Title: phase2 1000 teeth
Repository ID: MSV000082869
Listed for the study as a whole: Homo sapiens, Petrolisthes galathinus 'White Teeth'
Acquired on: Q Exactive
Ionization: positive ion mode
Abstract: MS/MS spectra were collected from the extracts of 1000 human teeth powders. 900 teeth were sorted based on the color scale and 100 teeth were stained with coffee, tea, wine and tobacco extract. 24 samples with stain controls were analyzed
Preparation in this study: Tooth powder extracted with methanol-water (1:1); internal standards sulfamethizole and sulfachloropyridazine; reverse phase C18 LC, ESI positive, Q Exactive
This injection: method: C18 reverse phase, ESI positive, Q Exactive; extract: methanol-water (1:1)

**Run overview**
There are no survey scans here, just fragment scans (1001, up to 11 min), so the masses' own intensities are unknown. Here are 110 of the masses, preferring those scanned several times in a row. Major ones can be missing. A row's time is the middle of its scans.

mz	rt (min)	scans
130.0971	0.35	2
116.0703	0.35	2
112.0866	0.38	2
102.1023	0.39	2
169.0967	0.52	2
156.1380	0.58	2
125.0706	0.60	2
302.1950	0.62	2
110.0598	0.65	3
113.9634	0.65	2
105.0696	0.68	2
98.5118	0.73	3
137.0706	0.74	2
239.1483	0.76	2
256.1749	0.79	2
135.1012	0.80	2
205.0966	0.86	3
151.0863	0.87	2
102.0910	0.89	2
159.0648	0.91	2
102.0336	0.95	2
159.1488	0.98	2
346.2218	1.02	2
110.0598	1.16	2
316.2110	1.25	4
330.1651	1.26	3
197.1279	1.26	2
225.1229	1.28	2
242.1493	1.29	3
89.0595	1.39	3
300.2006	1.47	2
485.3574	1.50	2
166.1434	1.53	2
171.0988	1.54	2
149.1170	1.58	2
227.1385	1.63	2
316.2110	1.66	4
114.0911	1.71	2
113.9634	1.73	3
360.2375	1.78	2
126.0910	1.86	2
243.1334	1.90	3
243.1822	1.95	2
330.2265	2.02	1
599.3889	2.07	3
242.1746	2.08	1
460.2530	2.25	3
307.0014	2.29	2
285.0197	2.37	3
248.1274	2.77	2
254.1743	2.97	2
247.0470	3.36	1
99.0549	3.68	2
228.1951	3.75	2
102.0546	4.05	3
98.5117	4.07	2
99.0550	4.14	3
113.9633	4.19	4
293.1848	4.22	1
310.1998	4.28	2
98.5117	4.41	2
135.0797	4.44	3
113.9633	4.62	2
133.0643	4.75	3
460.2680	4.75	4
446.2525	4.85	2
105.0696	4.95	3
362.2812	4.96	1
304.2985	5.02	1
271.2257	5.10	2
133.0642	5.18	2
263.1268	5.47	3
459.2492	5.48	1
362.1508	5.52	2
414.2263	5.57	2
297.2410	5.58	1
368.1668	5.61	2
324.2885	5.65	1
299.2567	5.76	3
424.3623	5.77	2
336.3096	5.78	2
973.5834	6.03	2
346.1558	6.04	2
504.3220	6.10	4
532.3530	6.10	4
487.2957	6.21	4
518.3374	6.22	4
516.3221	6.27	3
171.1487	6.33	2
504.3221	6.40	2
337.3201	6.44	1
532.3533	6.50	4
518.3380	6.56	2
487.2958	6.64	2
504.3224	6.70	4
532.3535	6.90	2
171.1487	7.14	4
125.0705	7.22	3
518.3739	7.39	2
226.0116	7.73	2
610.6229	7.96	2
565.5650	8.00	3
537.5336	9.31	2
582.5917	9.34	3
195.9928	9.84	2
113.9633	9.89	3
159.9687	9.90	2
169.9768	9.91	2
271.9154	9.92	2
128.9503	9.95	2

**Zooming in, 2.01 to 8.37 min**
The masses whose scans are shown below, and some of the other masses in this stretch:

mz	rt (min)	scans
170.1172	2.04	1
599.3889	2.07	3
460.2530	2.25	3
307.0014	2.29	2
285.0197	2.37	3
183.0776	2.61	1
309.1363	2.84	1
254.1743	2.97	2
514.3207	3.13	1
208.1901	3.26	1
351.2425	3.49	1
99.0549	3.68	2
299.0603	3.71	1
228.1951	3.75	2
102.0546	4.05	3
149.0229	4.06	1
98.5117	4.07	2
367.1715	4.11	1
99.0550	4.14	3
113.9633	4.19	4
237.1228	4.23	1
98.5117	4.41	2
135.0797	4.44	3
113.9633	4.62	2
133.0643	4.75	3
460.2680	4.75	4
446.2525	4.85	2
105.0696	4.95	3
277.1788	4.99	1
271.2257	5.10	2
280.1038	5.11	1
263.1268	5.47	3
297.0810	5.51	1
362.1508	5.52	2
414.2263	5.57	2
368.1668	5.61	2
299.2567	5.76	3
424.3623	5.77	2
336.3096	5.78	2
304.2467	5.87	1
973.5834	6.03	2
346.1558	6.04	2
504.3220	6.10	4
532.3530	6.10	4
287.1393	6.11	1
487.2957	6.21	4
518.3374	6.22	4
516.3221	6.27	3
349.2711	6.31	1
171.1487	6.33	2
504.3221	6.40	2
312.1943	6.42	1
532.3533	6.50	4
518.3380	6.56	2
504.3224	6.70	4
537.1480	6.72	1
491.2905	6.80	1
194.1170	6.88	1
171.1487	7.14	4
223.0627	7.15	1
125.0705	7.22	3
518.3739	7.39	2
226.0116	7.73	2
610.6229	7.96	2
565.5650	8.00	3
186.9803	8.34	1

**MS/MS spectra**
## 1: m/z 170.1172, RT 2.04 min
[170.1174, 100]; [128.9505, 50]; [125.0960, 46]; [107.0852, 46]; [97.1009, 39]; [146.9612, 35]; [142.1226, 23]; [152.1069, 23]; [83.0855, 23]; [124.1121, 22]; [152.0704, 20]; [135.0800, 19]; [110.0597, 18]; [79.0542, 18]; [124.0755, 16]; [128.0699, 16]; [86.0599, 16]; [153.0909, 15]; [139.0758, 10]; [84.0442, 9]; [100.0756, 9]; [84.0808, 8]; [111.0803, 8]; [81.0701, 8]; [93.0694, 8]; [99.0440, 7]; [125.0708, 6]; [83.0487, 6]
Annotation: Composition C9H16NO2+; not identified further. Estimated probability 1.00.
Ranked candidates for C9H17NO3 [M+H-H2O]+:
9-amino-9-oxononanoic acid, NC(=O)CCCCCCCC(=O)O 0.10
something else 0.90
Peaks:
79.0542: C6H7+ loss of C3H9NO2
81.0701: C6H9+ loss of C3H7NO2
83.0487: C5H7O+ loss of C4H9NO
83.0855: C6H11+ loss of C3H5NO2
84.0442: C4H6NO+ loss of C5H10O
84.0808: C5H10N+ loss of C4H6O2
86.0599: C4H8NO+ loss of C5H8O
93.0694: C7H9+ loss of C2H7NO2
97.1009: C7H13+ loss of C2H3NO2
99.0440: C5H7O2+ loss of C4H9N
100.0756: C5H10NO+ loss of C4H6O
107.0852: C8H11+ loss of CH5NO2
110.0597: C6H8NO+ loss of C3H8O
111.0803: C7H11O+ loss of C2H5NO
124.0755: C7H10NO+ loss of C2H6O
124.1121: C8H14N+ loss of CH2O2
125.0960: C8H13O+ loss of CH3NO
128.0699: C6H10NO2+ loss of C3H6
135.0800: C9H11O+ loss of H2O + NH3
139.0758: C8H11O2+ loss of CH5N
142.1226: C8H16NO+ loss of CO
152.1069: C9H14NO+ loss of H2O
153.0909: C9H13O2+ loss of NH3
170.1174: precursor

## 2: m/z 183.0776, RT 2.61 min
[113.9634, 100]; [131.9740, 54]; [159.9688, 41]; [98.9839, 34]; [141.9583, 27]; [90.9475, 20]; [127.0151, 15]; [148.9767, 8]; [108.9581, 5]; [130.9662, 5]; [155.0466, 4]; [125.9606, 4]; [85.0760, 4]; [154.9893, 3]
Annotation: Best ion formula, uncertain: C6H16O4P+. This scan alone may not settle the call. Much of the strong signal is not assigned to this ion.

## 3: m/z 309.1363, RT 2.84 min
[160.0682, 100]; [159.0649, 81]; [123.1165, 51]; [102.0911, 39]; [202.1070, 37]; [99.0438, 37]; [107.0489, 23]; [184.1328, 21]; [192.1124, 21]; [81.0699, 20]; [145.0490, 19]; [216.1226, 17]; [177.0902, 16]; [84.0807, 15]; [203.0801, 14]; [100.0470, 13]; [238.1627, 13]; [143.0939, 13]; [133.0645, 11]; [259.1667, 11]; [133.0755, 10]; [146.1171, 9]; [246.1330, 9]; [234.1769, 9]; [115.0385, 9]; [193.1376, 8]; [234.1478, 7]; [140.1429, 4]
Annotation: Best ion formula, uncertain: C12H22NO8+. The selected precursor is its M+1 isotope peak. Estimated probability 0.85.

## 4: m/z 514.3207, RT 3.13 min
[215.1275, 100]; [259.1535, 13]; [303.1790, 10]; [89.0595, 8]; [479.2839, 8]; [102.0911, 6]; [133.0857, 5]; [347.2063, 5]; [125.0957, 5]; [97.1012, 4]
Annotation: Ion C23H48NO11+, likely [M+NH4]+ of C23H44O11; structure open. Estimated probability 0.87.
Ranked candidates for C23H44O11 [M+NH4]+:
O=C(O)CCCCCCCC(=O)OCCOCCOCCOCCOCCOCCOCCO (in silico) 0.15
O=C(CCCCCCCC(=O)OCCOCCOCCOCCO)OCCOCCOCCO (in silico) 0.07
something else 0.78
Peaks:
89.0595: C4H9O2+
125.0957: C8H13O+
133.0857: C6H13O3+
215.1275: C11H19O4+
259.1535: C13H23O5+
479.2839: C23H43O10+ loss of H2O + NH3

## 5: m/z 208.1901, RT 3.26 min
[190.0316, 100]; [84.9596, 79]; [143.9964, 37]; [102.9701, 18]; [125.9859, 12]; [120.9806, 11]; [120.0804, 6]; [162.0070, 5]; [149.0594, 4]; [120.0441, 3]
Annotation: Best ion formula, uncertain: C10H26NO3+. The call may need more than this one scan. Much of the strong signal is not assigned to this ion.

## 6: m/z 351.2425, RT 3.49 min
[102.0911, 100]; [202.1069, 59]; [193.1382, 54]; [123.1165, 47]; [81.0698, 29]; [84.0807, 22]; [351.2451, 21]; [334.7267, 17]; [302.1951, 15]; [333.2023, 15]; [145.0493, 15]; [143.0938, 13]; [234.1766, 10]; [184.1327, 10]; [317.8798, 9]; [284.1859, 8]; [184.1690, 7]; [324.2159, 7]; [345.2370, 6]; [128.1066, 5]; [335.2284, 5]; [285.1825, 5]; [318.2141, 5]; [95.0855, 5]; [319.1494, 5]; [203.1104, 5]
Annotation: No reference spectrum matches. No formula scored well. Low-mass fragments fit 145.0493 C6H9O4+, 128.1066 C7H14NO+, 123.1165 C9H15+, 102.0911 C5H12NO+, 84.0807 C5H10N+, 81.0698 C6H9+. Possible markers: 84.0807 (lysine or pipecolate immonium).

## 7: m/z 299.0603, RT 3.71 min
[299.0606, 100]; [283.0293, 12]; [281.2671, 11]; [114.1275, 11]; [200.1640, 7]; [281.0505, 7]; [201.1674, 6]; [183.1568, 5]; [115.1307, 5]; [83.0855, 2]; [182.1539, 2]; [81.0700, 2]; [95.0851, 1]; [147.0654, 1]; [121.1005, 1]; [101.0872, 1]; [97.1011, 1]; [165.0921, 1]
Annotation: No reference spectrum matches. No formula scored well. Neutral losses: H2O to 281.0505. Low-mass fragments fit 97.1011 C7H13+, 95.0851 C7H11+, 83.0855 C6H11+, 81.0700 C6H9+.

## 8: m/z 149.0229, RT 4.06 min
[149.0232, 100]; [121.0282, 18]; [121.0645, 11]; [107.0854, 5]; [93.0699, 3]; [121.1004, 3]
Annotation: Composition C8H5O3+; not identified further.

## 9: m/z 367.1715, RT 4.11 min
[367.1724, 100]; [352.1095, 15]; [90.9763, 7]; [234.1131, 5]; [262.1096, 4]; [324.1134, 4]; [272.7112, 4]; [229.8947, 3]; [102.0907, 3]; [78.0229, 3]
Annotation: Composition C17H28NaO7+; not identified further. This ion alone may not settle the call.

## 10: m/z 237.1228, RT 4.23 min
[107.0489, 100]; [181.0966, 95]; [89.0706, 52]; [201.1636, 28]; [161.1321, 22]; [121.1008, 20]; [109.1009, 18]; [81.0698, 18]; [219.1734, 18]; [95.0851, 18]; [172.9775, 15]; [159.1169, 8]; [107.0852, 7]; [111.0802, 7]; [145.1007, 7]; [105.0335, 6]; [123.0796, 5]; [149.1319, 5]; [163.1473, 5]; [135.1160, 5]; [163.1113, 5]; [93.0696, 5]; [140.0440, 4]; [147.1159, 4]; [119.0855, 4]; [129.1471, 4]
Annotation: Ion C12H17N2O3+, likely [M+H]+ of C12H16N2O3; structure open. Estimated probability 0.86.
Ranked candidates for C12H16N2O3 [M+H]+:
CCC(=O)NNC(=O)CCc1ccc(O)cc1 (in silico) 0.11
something else 0.89
Peaks:
81.0698: C6H9+
89.0706: C3H9N2O+
93.0696: C7H9+
95.0851: C7H11+
105.0335: C7H5O+
107.0489: C7H7O+
107.0852: C8H11+
109.1009: C8H13+
111.0802: C7H11O+
121.1008: C9H13+
123.0796: C8H11O+
135.1160: C10H15+
145.1007: C11H13+ loss of CH4N2O3
149.1319: C11H17+ loss of CN2O3
163.1113: C11H15O+ loss of CH2N2O2
181.0966: C9H13N2O2+ loss of C3H4O

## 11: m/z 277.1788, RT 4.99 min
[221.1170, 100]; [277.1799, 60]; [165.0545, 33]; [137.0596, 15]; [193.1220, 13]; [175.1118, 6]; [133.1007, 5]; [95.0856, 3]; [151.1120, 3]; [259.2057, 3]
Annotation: Ion C17H25O3+, likely [M+H]+ of C17H24O3; structure open. Estimated probability 0.79.
Peaks:
133.1007: C10H13+
137.0596: C8H9O2+
165.0545: C9H9O3+
175.1118: C12H15O+
193.1220: C12H17O2+ loss of C5H8O
221.1170: C13H17O3+ loss of C4H8
277.1799: precursor

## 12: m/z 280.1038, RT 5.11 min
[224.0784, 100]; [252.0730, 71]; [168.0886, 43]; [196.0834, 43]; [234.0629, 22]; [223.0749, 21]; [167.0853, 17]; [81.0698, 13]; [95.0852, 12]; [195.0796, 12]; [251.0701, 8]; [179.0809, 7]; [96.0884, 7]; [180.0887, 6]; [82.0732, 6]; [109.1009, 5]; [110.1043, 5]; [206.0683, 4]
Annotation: Best ion formula, uncertain: C18H15O3+. The selected precursor is its M+1 isotope peak.

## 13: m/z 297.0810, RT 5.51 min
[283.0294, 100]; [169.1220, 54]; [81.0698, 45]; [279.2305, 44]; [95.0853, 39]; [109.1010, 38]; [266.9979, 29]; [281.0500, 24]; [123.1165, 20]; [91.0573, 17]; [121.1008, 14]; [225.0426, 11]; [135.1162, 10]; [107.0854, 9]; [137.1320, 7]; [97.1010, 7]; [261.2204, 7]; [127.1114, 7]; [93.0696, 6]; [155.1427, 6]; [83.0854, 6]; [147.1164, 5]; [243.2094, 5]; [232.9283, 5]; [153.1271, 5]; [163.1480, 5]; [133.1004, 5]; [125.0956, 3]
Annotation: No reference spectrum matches. No formula scored well. Low-mass fragments fit 107.0854 C8H11+, 95.0853 C7H11+, 93.0696 C7H9+, 83.0854 C6H11+, 81.0698 C6H9+.

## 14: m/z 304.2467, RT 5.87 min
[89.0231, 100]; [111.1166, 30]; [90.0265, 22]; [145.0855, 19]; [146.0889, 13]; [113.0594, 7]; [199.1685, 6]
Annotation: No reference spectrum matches. Formula candidates: C16H34NO4+ 0.58. Under C16H34NO4+: fragments: 199.1685 C12H23O2+, 145.0855 C7H13O3+, 113.0594 C6H9O2+, 111.1166 C8H15+, 89.0231 C3H5O3+.

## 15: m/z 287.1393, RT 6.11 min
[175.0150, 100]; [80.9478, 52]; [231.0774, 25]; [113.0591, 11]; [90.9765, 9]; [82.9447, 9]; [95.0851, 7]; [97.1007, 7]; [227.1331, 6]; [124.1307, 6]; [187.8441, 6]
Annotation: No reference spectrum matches. No formula scored well. Neutral losses: C4H8 to 231.0774. Low-mass fragments fit 97.1007 C7H13+, 95.0851 C7H11+.

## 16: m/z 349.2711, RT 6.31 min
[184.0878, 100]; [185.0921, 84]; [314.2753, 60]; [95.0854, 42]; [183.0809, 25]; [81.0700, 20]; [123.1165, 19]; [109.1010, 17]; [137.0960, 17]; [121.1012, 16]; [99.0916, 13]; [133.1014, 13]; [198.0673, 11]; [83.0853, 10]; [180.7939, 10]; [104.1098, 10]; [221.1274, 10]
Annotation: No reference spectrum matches. No formula scored well. Low-mass fragments fit 137.0960 C9H13O+, 133.1014 C10H13+, 123.1165 C9H15+, 121.1012 C9H13+, 109.1010 C8H13+, 99.0916 C5H11N2+, 95.0854 C7H11+, 83.0853 C6H11+, 81.0700 C6H9+.

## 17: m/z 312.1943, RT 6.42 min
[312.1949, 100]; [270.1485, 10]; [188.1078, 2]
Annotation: Ion C20H26NO2+, likely [M+H]+ of C20H25NO2; structure open. This scan alone may not settle the call. Estimated probability 0.78.
Peaks:
270.1485: C17H20NO2+ loss of C3H6
312.1949: precursor

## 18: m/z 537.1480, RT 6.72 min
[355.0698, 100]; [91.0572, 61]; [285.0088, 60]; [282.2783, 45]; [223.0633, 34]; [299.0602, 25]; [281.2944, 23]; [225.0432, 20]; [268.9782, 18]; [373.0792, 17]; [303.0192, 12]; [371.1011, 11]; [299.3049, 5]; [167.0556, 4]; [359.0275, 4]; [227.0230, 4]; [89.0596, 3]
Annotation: Likely siloxane background ion. Estimated probability 0.95.

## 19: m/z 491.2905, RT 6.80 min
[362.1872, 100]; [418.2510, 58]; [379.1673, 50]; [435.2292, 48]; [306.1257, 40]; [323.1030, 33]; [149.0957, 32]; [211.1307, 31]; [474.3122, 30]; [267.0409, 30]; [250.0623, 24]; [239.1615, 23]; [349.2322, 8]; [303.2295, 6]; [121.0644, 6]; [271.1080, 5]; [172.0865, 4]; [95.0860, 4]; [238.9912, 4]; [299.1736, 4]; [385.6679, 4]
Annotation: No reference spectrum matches. No formula scored well. Neutral losses: C4H8 to 435.2292. Low-mass fragments fit 149.0957 C10H13O+, 121.0644 C8H9O+.

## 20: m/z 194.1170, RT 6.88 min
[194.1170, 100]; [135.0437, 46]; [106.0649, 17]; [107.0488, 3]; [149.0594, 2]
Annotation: [M+H]+ of C11H15NO2; best candidate, uncertain: 2-phenyl-2-(propylamino)acetic acid, CCCNC(C(=O)O)c1ccccc1. Estimated probability 0.57.
Ranked candidates for C11H15NO2 [M+H]+:
2-phenyl-2-(propylamino)acetic acid, CCCNC(C(=O)O)c1ccccc1 0.57
2-phenyl-2-(propan-2-ylamino)acetic acid, CC(C)NC(C(=O)O)c1ccccc1 0.03
something else 0.40
Peaks:
106.0649: C7H8N+ loss of C4H8O2
107.0488: C7H7O+ loss of C4H9NO
135.0437: C8H7O2+ loss of C3H9N
149.0594: C9H9O2+ loss of C2H7N
194.1170: precursor

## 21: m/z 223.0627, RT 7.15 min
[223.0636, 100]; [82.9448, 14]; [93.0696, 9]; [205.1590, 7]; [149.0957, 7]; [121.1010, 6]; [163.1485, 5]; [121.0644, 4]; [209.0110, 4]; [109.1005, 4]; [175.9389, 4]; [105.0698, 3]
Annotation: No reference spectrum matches. No formula scored well. Low-mass fragments fit 121.0644 C8H9O+, 105.0698 C8H9+, 93.0696 C7H9+.

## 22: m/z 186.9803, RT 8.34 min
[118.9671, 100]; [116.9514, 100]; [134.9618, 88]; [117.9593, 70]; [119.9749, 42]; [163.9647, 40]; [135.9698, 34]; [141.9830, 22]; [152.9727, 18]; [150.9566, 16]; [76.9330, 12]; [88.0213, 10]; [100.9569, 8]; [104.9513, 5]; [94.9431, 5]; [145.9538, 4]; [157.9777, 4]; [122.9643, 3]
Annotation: Likely inorganic or metal-containing ion. Estimated probability 0.80.

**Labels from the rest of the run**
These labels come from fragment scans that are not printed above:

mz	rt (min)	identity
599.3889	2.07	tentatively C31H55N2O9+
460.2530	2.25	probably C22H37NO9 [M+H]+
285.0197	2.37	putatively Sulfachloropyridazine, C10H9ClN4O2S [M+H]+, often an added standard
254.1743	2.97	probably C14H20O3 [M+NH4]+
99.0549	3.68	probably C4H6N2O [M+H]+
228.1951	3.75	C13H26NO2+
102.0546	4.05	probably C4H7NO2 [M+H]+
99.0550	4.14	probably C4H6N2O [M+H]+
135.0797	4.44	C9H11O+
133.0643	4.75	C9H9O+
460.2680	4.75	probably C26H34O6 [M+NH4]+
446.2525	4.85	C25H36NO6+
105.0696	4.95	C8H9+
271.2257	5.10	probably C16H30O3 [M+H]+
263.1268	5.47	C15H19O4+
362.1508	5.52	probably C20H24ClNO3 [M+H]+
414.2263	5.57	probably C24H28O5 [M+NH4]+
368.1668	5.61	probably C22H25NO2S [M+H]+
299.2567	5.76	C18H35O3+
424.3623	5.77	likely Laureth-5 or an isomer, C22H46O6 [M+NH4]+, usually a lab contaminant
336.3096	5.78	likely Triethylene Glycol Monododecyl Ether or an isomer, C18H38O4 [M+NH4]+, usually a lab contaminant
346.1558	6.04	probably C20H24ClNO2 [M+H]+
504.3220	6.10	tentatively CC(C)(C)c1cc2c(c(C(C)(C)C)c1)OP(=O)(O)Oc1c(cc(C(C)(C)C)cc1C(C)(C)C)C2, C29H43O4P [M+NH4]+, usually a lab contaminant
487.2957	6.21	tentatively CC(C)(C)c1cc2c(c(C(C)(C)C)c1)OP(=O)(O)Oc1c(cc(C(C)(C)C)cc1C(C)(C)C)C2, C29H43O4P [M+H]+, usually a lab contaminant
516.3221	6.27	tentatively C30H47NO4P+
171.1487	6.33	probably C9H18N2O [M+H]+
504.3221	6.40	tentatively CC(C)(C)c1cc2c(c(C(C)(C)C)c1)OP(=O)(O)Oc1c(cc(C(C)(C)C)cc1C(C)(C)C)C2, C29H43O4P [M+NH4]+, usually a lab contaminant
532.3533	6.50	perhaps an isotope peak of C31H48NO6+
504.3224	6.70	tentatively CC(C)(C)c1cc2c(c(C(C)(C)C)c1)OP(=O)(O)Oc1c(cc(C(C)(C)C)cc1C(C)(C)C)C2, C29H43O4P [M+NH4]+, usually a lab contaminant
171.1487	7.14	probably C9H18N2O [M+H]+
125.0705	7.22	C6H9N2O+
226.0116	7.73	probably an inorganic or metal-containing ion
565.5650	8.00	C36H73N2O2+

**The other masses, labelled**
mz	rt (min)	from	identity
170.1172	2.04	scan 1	C9H16NO2+
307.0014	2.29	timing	probably [M+Na]+ of the molecule that gives 285.0197 (putatively Sulfachloropyridazine), often an added standard
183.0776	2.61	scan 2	tentatively C6H16O4P+ (the spectrum may be mixed)
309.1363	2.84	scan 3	perhaps an isotope peak of C12H22NO8+
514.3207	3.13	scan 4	probably C23H44O11 [M+NH4]+
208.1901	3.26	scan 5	tentatively C10H26NO3+ (the spectrum may be mixed)
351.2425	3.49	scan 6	not assigned
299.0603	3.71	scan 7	not assigned
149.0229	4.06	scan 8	probably C8H5O3+
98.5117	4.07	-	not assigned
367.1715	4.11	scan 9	probably C17H28NaO7+
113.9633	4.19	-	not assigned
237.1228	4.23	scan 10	probably C12H16N2O3 [M+H]+
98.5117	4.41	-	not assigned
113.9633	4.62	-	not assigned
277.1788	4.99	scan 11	probably C17H24O3 [M+H]+
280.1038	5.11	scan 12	perhaps an isotope peak of C18H15O3+
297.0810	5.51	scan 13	not assigned
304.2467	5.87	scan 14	not assigned
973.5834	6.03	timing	probably [2M+H]+ of the molecule that gives 504.3220 (C29H43O4P), usually a lab contaminant
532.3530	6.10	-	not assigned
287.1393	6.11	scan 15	not assigned
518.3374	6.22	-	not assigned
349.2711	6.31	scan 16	not assigned
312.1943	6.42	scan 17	probably C20H25NO2 [M+H]+
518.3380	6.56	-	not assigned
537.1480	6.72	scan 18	probably a siloxane background ion
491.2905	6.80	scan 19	not assigned
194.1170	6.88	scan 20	tentatively 2-phenyl-2-(propylamino)acetic acid, C11H15NO2 [M+H]+
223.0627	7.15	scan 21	not assigned
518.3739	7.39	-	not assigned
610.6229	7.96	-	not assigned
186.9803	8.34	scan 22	probably an inorganic or metal-containing ion

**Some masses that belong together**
- At 2.37 min, 2 masses probably come from one molecule, putatively Sulfachloropyridazine (C10H9ClN4O2S), often an added standard: 285.0197 [M+H]+ and 307.0014 [M+Na]+.
- At 6.10 min, 2 masses probably come from one molecule, tentatively CC(C)(C)c1cc2c(c(C(C)(C)C)c1)OP(=O)(O)Oc1c(cc(C(C)(C)C)cc1C(C)(C)C)C2 (C29H43O4P), usually a lab contaminant: 504.3220 [M+NH4]+ and 973.5834 [2M+H]+.